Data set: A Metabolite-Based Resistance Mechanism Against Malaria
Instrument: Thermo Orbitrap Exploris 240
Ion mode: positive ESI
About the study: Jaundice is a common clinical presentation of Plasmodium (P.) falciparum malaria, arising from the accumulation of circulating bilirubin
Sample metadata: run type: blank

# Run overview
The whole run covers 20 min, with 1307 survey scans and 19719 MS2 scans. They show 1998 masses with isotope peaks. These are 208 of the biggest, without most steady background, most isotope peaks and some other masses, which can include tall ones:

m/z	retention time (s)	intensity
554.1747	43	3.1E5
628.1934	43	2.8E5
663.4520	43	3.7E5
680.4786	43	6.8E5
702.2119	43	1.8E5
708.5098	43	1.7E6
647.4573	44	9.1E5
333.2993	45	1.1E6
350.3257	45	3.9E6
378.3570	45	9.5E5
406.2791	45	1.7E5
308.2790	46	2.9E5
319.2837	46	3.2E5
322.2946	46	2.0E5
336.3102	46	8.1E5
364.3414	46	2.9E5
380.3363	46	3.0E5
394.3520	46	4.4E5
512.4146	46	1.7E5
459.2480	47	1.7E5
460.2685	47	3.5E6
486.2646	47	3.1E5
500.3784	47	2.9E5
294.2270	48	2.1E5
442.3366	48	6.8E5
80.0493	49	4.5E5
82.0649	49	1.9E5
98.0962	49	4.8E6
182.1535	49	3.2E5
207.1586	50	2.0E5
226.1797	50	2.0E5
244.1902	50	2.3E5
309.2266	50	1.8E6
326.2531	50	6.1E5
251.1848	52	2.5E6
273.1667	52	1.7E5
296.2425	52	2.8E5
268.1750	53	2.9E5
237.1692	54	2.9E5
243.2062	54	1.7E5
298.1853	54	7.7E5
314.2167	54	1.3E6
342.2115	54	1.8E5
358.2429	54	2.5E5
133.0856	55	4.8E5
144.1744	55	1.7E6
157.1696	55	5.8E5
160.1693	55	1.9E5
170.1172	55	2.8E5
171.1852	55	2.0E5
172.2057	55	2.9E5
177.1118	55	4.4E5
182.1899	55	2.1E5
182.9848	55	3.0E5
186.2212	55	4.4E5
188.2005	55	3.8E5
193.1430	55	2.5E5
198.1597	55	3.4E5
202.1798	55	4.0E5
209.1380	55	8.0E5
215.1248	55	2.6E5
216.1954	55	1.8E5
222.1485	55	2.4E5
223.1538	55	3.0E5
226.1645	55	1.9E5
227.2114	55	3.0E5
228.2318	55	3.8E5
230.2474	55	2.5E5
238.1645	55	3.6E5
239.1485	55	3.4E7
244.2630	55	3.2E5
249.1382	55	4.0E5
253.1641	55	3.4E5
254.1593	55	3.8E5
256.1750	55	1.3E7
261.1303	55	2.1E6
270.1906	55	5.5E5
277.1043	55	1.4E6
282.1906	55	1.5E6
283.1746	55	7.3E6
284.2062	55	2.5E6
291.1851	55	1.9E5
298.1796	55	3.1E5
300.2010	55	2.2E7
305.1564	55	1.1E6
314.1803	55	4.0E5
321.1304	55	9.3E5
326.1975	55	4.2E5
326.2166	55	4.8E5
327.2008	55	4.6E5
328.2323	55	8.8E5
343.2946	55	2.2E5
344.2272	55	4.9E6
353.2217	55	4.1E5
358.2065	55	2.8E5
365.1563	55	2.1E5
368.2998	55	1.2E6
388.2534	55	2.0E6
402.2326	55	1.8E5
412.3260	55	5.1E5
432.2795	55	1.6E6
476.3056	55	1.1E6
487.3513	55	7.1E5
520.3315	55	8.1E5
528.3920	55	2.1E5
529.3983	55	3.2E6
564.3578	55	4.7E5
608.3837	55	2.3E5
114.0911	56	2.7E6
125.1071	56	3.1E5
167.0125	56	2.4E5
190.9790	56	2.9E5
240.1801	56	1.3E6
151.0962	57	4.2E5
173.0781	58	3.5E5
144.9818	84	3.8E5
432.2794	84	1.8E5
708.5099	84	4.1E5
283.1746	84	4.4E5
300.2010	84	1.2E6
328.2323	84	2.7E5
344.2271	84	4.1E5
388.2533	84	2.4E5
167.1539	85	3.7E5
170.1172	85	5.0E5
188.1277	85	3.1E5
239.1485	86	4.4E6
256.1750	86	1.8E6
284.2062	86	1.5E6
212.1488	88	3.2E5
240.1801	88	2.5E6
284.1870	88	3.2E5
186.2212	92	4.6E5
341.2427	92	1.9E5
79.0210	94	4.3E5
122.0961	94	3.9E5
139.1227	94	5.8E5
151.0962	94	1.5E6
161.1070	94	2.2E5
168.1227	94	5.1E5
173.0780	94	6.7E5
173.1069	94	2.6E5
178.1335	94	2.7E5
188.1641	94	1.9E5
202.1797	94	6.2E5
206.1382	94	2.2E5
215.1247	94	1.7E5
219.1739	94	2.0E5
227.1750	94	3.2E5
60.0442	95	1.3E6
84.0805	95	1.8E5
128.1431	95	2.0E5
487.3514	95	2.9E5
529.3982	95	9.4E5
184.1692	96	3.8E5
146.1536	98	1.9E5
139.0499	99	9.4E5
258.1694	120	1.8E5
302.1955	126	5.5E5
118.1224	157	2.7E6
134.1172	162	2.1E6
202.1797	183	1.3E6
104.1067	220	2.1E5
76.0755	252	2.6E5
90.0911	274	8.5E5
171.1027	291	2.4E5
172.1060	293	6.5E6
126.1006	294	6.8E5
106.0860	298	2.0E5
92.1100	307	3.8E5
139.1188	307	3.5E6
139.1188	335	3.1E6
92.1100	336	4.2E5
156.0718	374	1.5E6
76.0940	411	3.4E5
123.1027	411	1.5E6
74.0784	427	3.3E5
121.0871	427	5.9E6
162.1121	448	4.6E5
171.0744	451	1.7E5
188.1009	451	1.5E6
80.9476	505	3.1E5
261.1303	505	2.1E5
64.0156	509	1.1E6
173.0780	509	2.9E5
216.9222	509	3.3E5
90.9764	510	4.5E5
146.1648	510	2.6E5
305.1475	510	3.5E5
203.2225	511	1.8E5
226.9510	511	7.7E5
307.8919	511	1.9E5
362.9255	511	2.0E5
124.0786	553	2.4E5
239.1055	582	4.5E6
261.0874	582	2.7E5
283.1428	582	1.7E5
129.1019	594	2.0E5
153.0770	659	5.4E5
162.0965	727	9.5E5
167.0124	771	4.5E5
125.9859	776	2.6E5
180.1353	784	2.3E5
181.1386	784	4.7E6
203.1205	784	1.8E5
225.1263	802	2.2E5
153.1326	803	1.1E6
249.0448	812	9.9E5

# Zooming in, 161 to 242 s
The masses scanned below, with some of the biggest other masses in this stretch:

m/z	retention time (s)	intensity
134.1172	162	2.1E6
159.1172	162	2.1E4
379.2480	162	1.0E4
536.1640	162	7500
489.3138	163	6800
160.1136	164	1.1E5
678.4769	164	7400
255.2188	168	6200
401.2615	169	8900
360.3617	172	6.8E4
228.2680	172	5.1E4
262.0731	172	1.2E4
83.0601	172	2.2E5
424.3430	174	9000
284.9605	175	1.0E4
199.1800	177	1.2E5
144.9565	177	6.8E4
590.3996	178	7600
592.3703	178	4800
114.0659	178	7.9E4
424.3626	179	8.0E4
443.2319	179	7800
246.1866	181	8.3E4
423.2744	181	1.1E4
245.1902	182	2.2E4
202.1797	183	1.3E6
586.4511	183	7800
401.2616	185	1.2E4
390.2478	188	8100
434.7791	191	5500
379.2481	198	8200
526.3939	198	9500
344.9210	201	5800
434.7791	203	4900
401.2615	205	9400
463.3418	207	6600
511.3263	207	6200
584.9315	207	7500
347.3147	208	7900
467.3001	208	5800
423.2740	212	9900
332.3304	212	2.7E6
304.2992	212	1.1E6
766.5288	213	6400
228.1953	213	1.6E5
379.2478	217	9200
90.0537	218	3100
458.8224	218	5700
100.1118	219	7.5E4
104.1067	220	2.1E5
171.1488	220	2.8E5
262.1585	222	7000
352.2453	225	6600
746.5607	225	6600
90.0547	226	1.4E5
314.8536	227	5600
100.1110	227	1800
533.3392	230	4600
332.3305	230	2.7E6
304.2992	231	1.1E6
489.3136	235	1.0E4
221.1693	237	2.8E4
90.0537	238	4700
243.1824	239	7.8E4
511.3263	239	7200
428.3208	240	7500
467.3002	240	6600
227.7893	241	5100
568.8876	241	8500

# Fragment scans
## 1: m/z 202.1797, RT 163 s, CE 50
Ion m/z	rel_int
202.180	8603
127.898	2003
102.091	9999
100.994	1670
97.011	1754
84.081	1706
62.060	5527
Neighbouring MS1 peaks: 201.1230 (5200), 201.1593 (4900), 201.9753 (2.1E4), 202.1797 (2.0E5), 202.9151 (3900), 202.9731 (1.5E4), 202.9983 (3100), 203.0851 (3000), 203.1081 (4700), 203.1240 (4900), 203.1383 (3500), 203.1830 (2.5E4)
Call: Tentatively 4-Hydroxy-1-(2-hydroxyethyl)-2,2,6,6-tetramethylpiperidine, CC1(C)CC(O)CC(C)(C)N1CCO (C11H23NO2, [M+H]+).
Candidates for C11H23NO2 [M+H]+, with the chance of each:
4-Hydroxy-1-(2-hydroxyethyl)-2,2,6,6-tetramethylpiperidine, CC1(C)CC(O)CC(C)(C)N1CCO, p=0.65
something else, p=0.35
Peak formulas, by exact mass:
202.180 = C11H24NO2+ (precursor)
102.091 = C5H12NO+
84.081 = C5H10N+
62.060 = C2H8NO+

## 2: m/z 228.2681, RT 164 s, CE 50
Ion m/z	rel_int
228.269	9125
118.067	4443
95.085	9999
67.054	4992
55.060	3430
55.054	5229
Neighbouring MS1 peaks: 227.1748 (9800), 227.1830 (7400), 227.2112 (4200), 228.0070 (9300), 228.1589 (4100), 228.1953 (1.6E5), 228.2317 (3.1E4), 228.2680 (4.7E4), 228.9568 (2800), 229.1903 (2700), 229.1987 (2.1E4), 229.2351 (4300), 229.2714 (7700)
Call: Ion formula probably C15H34N+. The spectrum may be mixed.

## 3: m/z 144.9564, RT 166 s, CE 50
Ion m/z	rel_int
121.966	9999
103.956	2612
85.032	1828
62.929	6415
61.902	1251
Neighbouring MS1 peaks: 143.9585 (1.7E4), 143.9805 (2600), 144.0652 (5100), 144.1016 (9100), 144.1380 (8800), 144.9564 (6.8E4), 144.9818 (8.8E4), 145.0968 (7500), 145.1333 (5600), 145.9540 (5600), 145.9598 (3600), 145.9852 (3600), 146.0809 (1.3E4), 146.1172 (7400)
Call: Likely inorganic or metal-containing ion. The spectrum may be mixed.

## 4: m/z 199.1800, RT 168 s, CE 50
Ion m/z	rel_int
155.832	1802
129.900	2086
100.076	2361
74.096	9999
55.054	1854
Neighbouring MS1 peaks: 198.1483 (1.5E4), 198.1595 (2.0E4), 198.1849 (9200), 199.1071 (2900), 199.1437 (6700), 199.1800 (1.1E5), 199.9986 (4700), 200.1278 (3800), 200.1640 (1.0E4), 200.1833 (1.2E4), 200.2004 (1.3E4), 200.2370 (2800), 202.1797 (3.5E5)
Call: C11H23N2O+; most likely C11H22N2O as [M+H]+. No structure assigned.
Candidates for C11H22N2O [M+H]+, with the chance of each:
3-cyclohexyl-1,1-diethylurea, CCN(CC)C(=O)NC1CCCCC1, p=0.34
something else, p=0.66
Peak formulas, by exact mass:
100.076 = C5H10NO+ (loss of C6H13N)
74.096 = C4H12N+
55.054 = C4H7+

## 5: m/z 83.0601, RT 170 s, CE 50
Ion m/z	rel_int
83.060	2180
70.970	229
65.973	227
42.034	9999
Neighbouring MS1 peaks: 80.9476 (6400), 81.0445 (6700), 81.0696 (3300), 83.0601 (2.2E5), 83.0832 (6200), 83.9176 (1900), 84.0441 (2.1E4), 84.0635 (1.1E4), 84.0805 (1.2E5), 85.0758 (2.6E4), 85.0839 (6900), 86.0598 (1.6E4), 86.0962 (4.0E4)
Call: Ion formula probably C4H7N2+.
Peak formulas, by exact mass:
83.060 = C4H7N2+ (precursor)
42.034 = C2H4N+ (loss of C2H3N)

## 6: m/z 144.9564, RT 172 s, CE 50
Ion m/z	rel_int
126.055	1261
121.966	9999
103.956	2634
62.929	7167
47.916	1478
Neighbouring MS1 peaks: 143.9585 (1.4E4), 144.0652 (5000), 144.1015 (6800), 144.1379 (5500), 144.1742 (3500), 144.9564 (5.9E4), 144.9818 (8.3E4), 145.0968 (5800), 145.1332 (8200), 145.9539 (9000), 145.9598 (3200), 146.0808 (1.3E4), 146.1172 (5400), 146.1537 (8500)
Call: Likely inorganic or metal-containing ion. The spectrum may be mixed.

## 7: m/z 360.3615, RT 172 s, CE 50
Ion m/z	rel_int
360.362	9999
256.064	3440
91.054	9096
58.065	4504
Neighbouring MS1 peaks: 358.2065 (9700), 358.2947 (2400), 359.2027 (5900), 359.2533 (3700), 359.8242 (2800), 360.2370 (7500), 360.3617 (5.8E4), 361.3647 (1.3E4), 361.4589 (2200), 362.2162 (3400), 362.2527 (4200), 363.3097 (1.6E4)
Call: Tentatively Cetalkonium, CCCCCCCCCCCCCCCC[N+](C)(C)Cc1ccccc1 or a related isomer (C25H46N, [M]+). Class: Benzene and substituted derivatives.
Candidates for C25H46N [M]+, with the chance of each:
Cetalkonium, CCCCCCCCCCCCCCCC[N+](C)(C)Cc1ccccc1, p=0.37
something else, p=0.63
Peak formulas, by exact mass:
360.362 = C25H46N+ (precursor)
91.054 = C7H7+
58.065 = C3H8N+

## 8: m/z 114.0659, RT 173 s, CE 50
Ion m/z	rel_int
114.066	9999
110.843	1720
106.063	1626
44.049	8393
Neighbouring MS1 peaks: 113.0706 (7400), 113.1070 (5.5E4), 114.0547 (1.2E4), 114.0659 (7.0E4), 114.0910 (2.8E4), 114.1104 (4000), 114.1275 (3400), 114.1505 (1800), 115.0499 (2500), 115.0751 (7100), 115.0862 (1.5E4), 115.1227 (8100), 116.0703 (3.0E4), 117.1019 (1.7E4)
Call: C4H8N3O+; most likely C4H7N3O as [M+H]+. No structure assigned.
Candidates for C4H7N3O [M+H]+, with the chance of each:
Creatinine, CN1CC(=O)NC1=N, p=0.26
something else, p=0.74
Peak formulas, by exact mass:
114.066 = C4H8N3O+ (precursor)
44.049 = C2H6N+ (loss of C2H2N2O)

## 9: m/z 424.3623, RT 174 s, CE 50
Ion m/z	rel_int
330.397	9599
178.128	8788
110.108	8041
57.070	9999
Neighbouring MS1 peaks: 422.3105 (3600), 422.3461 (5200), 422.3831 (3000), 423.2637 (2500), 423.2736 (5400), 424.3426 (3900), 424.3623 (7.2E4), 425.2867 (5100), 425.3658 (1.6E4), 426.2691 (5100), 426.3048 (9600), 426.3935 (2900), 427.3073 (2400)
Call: Ion formula probably C22H50NO6+. A better scan would help confirm this. Some main peaks are unassigned, so the spectrum may be mixed.

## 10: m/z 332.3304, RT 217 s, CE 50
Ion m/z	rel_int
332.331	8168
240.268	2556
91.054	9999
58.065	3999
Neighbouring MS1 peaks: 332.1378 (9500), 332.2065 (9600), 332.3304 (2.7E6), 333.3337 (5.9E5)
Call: Benzyl-dimethyl-tetradecylammonium, CCCCCCCCCCCCCC[N+](C)(C)Cc1ccccc1 or a close isomer (C23H42N, [M]+). Class: Benzene and substituted derivatives.
Peak formulas, by exact mass:
332.331 = C23H42N+ (precursor)
240.268 = C16H34N+ (loss of C7H8)
91.054 = C7H7+
58.065 = C3H8N+

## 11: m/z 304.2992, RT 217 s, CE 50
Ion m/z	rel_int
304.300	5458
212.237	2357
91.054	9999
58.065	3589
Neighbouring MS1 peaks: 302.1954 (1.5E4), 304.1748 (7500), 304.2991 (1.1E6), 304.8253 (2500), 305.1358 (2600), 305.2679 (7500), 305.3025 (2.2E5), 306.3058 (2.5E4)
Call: The ion is C21H38N+. Class: Benzene and substituted derivatives.
Peak formulas, by exact mass:
304.300 = C21H38N+ (precursor)
212.237 = C14H30N+ (loss of C7H8)
91.054 = C7H7+
58.065 = C3H8N+

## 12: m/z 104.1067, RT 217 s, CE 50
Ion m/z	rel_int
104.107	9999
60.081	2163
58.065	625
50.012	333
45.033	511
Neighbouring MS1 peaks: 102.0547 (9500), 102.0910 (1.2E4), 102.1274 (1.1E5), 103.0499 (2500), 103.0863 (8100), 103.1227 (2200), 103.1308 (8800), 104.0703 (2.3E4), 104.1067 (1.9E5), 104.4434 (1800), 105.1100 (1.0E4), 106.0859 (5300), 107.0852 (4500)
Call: The ion is C5H14NO+. Class: Organonitrogen compounds.
Peak formulas, by exact mass:
104.107 = C5H14NO+ (precursor)
60.081 = C3H10N+ (loss of C2H4O)
58.065 = C3H8N+ (loss of C2H6O)
45.033 = C2H5O+ (loss of C3H9N)

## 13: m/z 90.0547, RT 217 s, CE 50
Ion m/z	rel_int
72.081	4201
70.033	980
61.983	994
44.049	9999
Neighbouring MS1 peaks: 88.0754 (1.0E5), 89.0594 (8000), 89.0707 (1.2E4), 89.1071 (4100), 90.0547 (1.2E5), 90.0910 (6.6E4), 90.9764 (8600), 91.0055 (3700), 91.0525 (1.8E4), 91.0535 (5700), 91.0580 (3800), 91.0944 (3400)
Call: The ion is C3H8NO2+.
Candidates for C3H7NO2 [M+H]+, with the chance of each:
Sarcosine, CNCC(=O)O, p=0.26
something else, p=0.74
Peak formulas, by exact mass:
44.049 = C2H6N+ (loss of CH2O2)

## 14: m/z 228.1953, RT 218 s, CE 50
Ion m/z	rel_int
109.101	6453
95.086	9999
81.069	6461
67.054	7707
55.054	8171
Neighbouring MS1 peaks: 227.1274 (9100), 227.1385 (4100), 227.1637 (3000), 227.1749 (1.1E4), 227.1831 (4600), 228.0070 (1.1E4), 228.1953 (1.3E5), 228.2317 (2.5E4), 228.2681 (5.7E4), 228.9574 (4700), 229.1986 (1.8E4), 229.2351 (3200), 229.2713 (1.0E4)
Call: The ion is C13H26NO2+.
Peak formulas, by exact mass:
109.101 = C8H13+
95.086 = C7H11+
81.069 = C6H9+
67.054 = C5H7+
55.054 = C4H7+

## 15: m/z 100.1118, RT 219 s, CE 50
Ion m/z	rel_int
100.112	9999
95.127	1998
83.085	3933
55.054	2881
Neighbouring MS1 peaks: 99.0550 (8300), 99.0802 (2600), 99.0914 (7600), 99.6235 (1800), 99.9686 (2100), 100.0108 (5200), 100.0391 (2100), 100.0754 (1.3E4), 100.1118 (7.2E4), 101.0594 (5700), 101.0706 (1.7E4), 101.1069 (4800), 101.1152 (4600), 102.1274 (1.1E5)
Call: The ion is C6H14N+.
Peak formulas, by exact mass:
100.112 = C6H14N+ (precursor)
83.085 = C6H11+ (loss of NH3)
55.054 = C4H7+ (loss of C2H7N)

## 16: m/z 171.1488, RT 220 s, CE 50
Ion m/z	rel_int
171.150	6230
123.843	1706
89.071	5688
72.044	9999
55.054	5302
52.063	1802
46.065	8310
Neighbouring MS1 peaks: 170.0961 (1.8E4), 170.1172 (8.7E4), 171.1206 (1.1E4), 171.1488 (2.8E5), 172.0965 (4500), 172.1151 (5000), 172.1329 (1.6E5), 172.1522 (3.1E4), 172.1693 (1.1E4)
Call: [M+H]+ of C9H18N2O: 3-Cyclohexyl-1,1-dimethylurea, CN(C)C(=O)NC1CCCCC1. Class: Organic carbonic acids and derivatives.
Candidates for C9H18N2O [M+H]+, with the chance of each:
3-Cyclohexyl-1,1-dimethylurea, CN(C)C(=O)NC1CCCCC1, p=0.91
something else, p=0.09
Peak formulas, by exact mass:
171.150 = C9H19N2O+ (precursor)
89.071 = C3H9N2O+ (loss of C6H10)
72.044 = C3H6NO+ (loss of C6H13N)
55.054 = C4H7+
46.065 = C2H8N+

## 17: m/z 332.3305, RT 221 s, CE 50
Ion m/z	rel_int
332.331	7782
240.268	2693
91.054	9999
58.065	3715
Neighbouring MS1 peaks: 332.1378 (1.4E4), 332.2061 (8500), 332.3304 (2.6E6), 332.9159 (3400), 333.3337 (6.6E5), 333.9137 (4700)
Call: Benzyl-dimethyl-tetradecylammonium, CCCCCCCCCCCCCC[N+](C)(C)Cc1ccccc1 or a close isomer (C23H42N, [M]+). Class: Benzene and substituted derivatives.
Peak formulas, by exact mass:
332.331 = C23H42N+ (precursor)
240.268 = C16H34N+ (loss of C7H8)
91.054 = C7H7+
58.065 = C3H8N+

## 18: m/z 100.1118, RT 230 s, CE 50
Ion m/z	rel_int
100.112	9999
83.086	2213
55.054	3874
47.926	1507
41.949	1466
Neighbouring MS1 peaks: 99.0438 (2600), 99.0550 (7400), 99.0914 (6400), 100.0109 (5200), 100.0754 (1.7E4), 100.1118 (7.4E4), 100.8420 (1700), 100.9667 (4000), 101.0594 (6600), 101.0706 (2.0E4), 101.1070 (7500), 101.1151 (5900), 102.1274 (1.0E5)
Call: The ion is C6H14N+.
Peak formulas, by exact mass:
100.112 = C6H14N+ (precursor)
83.086 = C6H11+ (loss of NH3)
55.054 = C4H7+ (loss of C2H7N)

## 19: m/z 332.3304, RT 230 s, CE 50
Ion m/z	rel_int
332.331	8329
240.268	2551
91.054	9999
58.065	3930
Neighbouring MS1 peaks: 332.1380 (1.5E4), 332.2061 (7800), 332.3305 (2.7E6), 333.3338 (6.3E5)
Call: Benzyl-dimethyl-tetradecylammonium, CCCCCCCCCCCCCC[N+](C)(C)Cc1ccccc1 or a close isomer (C23H42N, [M]+). Class: Benzene and substituted derivatives.
Peak formulas, by exact mass:
332.331 = C23H42N+ (precursor)
240.268 = C16H34N+ (loss of C7H8)
91.054 = C7H7+
58.065 = C3H8N+

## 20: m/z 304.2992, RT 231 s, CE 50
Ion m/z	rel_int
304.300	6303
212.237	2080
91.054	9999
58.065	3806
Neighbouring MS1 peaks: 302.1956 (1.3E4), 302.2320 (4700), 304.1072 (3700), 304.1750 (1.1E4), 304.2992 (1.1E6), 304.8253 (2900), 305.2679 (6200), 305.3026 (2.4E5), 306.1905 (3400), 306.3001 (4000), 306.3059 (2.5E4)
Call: Benzododecinium, CCCCCCCCCCCC[N+](C)(C)Cc1ccccc1 or a close isomer (C21H38N, [M]+). Class: Benzene and substituted derivatives.
Peak formulas, by exact mass:
304.300 = C21H38N+ (precursor)
212.237 = C14H30N+ (loss of C7H8)
91.054 = C7H7+
58.065 = C3H8N+

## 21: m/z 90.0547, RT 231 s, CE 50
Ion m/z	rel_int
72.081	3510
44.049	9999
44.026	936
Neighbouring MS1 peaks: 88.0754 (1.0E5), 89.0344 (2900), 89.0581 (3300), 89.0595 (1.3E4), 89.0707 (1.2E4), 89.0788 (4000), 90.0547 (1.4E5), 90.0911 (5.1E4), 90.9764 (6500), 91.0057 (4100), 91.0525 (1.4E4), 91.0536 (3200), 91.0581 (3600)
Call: The ion is C3H8NO2+.
Peak formulas, by exact mass:
44.049 = C2H6N+ (loss of CH2O2)

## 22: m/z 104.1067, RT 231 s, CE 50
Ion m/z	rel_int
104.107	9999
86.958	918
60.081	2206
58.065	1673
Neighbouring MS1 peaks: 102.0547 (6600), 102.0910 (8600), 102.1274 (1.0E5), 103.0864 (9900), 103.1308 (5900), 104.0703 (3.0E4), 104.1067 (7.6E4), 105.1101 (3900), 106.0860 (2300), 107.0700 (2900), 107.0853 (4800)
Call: The ion is C5H14NO+.
Peak formulas, by exact mass:
104.107 = C5H14NO+ (precursor)
60.081 = C3H10N+ (loss of C2H4O)
58.065 = C3H8N+ (loss of C2H6O)

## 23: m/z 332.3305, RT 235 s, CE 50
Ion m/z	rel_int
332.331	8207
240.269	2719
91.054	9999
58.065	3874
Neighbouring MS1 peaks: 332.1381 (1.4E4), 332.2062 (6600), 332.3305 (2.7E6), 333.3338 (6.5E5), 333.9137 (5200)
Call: Benzyl-dimethyl-tetradecylammonium, CCCCCCCCCCCCCC[N+](C)(C)Cc1ccccc1 or a close isomer (C23H42N, [M]+). Class: Benzene and substituted derivatives.
Peak formulas, by exact mass:
332.331 = C23H42N+ (precursor)
240.269 = C16H34N+ (loss of C7H8)
91.054 = C7H7+
58.065 = C3H8N+

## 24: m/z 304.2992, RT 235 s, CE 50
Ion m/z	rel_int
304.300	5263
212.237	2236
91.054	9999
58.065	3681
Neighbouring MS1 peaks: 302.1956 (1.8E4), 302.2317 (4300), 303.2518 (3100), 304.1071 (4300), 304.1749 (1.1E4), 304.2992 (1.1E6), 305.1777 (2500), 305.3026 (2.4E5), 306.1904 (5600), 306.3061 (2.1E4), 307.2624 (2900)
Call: Benzododecinium, CCCCCCCCCCCC[N+](C)(C)Cc1ccccc1 or a close isomer (C21H38N, [M]+). Class: Benzene and substituted derivatives.
Peak formulas, by exact mass:
304.300 = C21H38N+ (precursor)
212.237 = C14H30N+ (loss of C7H8)
91.054 = C7H7+
58.065 = C3H8N+

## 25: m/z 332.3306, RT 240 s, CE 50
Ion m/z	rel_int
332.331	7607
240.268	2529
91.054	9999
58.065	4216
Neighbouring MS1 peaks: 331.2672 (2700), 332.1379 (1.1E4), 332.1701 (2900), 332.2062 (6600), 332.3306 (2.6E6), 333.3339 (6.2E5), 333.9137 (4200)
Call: Benzyl-dimethyl-tetradecylammonium, CCCCCCCCCCCCCC[N+](C)(C)Cc1ccccc1 or a close isomer (C23H42N, [M]+). Class: Benzene and substituted derivatives.
Peak formulas, by exact mass:
332.331 = C23H42N+ (precursor)
240.268 = C16H34N+ (loss of C7H8)
91.054 = C7H7+
58.065 = C3H8N+

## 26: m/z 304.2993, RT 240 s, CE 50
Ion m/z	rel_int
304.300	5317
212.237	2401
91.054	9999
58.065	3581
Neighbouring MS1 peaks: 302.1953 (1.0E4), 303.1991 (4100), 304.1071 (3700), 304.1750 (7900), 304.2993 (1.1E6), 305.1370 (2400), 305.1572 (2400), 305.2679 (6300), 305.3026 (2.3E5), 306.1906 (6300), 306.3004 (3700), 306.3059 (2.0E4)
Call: The ion is C21H38N+. Class: Benzene and substituted derivatives.
Peak formulas, by exact mass:
304.300 = C21H38N+ (precursor)
212.237 = C14H30N+ (loss of C7H8)
91.054 = C7H7+
58.065 = C3H8N+

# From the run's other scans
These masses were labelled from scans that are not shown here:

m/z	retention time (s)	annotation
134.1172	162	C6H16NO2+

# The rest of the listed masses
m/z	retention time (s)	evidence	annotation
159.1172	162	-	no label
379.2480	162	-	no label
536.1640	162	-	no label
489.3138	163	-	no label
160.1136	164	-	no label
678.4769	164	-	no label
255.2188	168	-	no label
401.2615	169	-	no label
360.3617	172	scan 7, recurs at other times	tentatively Cetalkonium or an isomer, C25H46N [M]+, usually a lab contaminant (perhaps background, or a peak's tail)
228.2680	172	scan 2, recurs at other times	tentatively C15H34N+ (the spectrum may be mixed) (perhaps background, or a peak's tail)
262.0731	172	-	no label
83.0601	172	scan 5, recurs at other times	tentatively C4H7N2+ (perhaps background, or a peak's tail)
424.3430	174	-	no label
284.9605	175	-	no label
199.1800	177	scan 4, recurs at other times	probably C11H22N2O [M+H]+ (perhaps background, or a peak's tail)
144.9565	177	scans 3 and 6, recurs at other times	probably an inorganic or metal-containing ion (perhaps background, or a peak's tail)
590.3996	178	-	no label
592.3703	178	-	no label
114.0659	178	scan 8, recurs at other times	probably C4H7N3O [M+H]+ (perhaps background, or a peak's tail)
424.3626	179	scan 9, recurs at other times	tentatively C22H50NO6+ (the spectrum may be mixed) (perhaps background, or a peak's tail)
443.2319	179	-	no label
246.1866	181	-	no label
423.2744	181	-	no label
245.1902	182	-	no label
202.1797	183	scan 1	tentatively 4-Hydroxy-1-(2-hydroxyethyl)-2,2,6,6-tetramethylpiperidine, C11H23NO2 [M+H]+, usually a lab contaminant
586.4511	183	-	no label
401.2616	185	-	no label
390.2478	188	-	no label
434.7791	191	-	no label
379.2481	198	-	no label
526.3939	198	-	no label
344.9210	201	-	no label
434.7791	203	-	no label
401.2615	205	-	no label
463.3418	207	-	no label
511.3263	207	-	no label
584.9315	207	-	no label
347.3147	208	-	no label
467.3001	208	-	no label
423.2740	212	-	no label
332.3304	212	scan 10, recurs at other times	Benzyl-dimethyl-tetradecylammonium or an isomer, C23H42N [M]+, usually a lab contaminant (perhaps background, or a peak's tail)
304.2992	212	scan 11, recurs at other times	C21H38N+ (perhaps background, or a peak's tail)
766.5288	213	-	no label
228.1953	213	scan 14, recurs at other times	C13H26NO2+ (perhaps background, or a peak's tail)
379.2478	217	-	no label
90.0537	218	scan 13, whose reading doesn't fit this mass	no label
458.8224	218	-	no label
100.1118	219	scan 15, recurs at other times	C6H14N+ (perhaps background, or a peak's tail)
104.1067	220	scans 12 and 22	C5H14NO+
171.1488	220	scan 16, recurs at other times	3-Cyclohexyl-1,1-dimethylurea, C9H18N2O [M+H]+ (perhaps background, or a peak's tail)
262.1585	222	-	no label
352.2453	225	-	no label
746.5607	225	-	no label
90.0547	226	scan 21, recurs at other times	C3H8NO2+ (perhaps background, or a peak's tail)
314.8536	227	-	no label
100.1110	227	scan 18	C6H14N+
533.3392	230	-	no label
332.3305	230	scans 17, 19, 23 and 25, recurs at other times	Benzyl-dimethyl-tetradecylammonium or an isomer, C23H42N [M]+, usually a lab contaminant (perhaps background, or a peak's tail)
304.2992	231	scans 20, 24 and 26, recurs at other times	Benzododecinium or an isomer, C21H38N [M]+, usually a lab contaminant (perhaps background, or a peak's tail)
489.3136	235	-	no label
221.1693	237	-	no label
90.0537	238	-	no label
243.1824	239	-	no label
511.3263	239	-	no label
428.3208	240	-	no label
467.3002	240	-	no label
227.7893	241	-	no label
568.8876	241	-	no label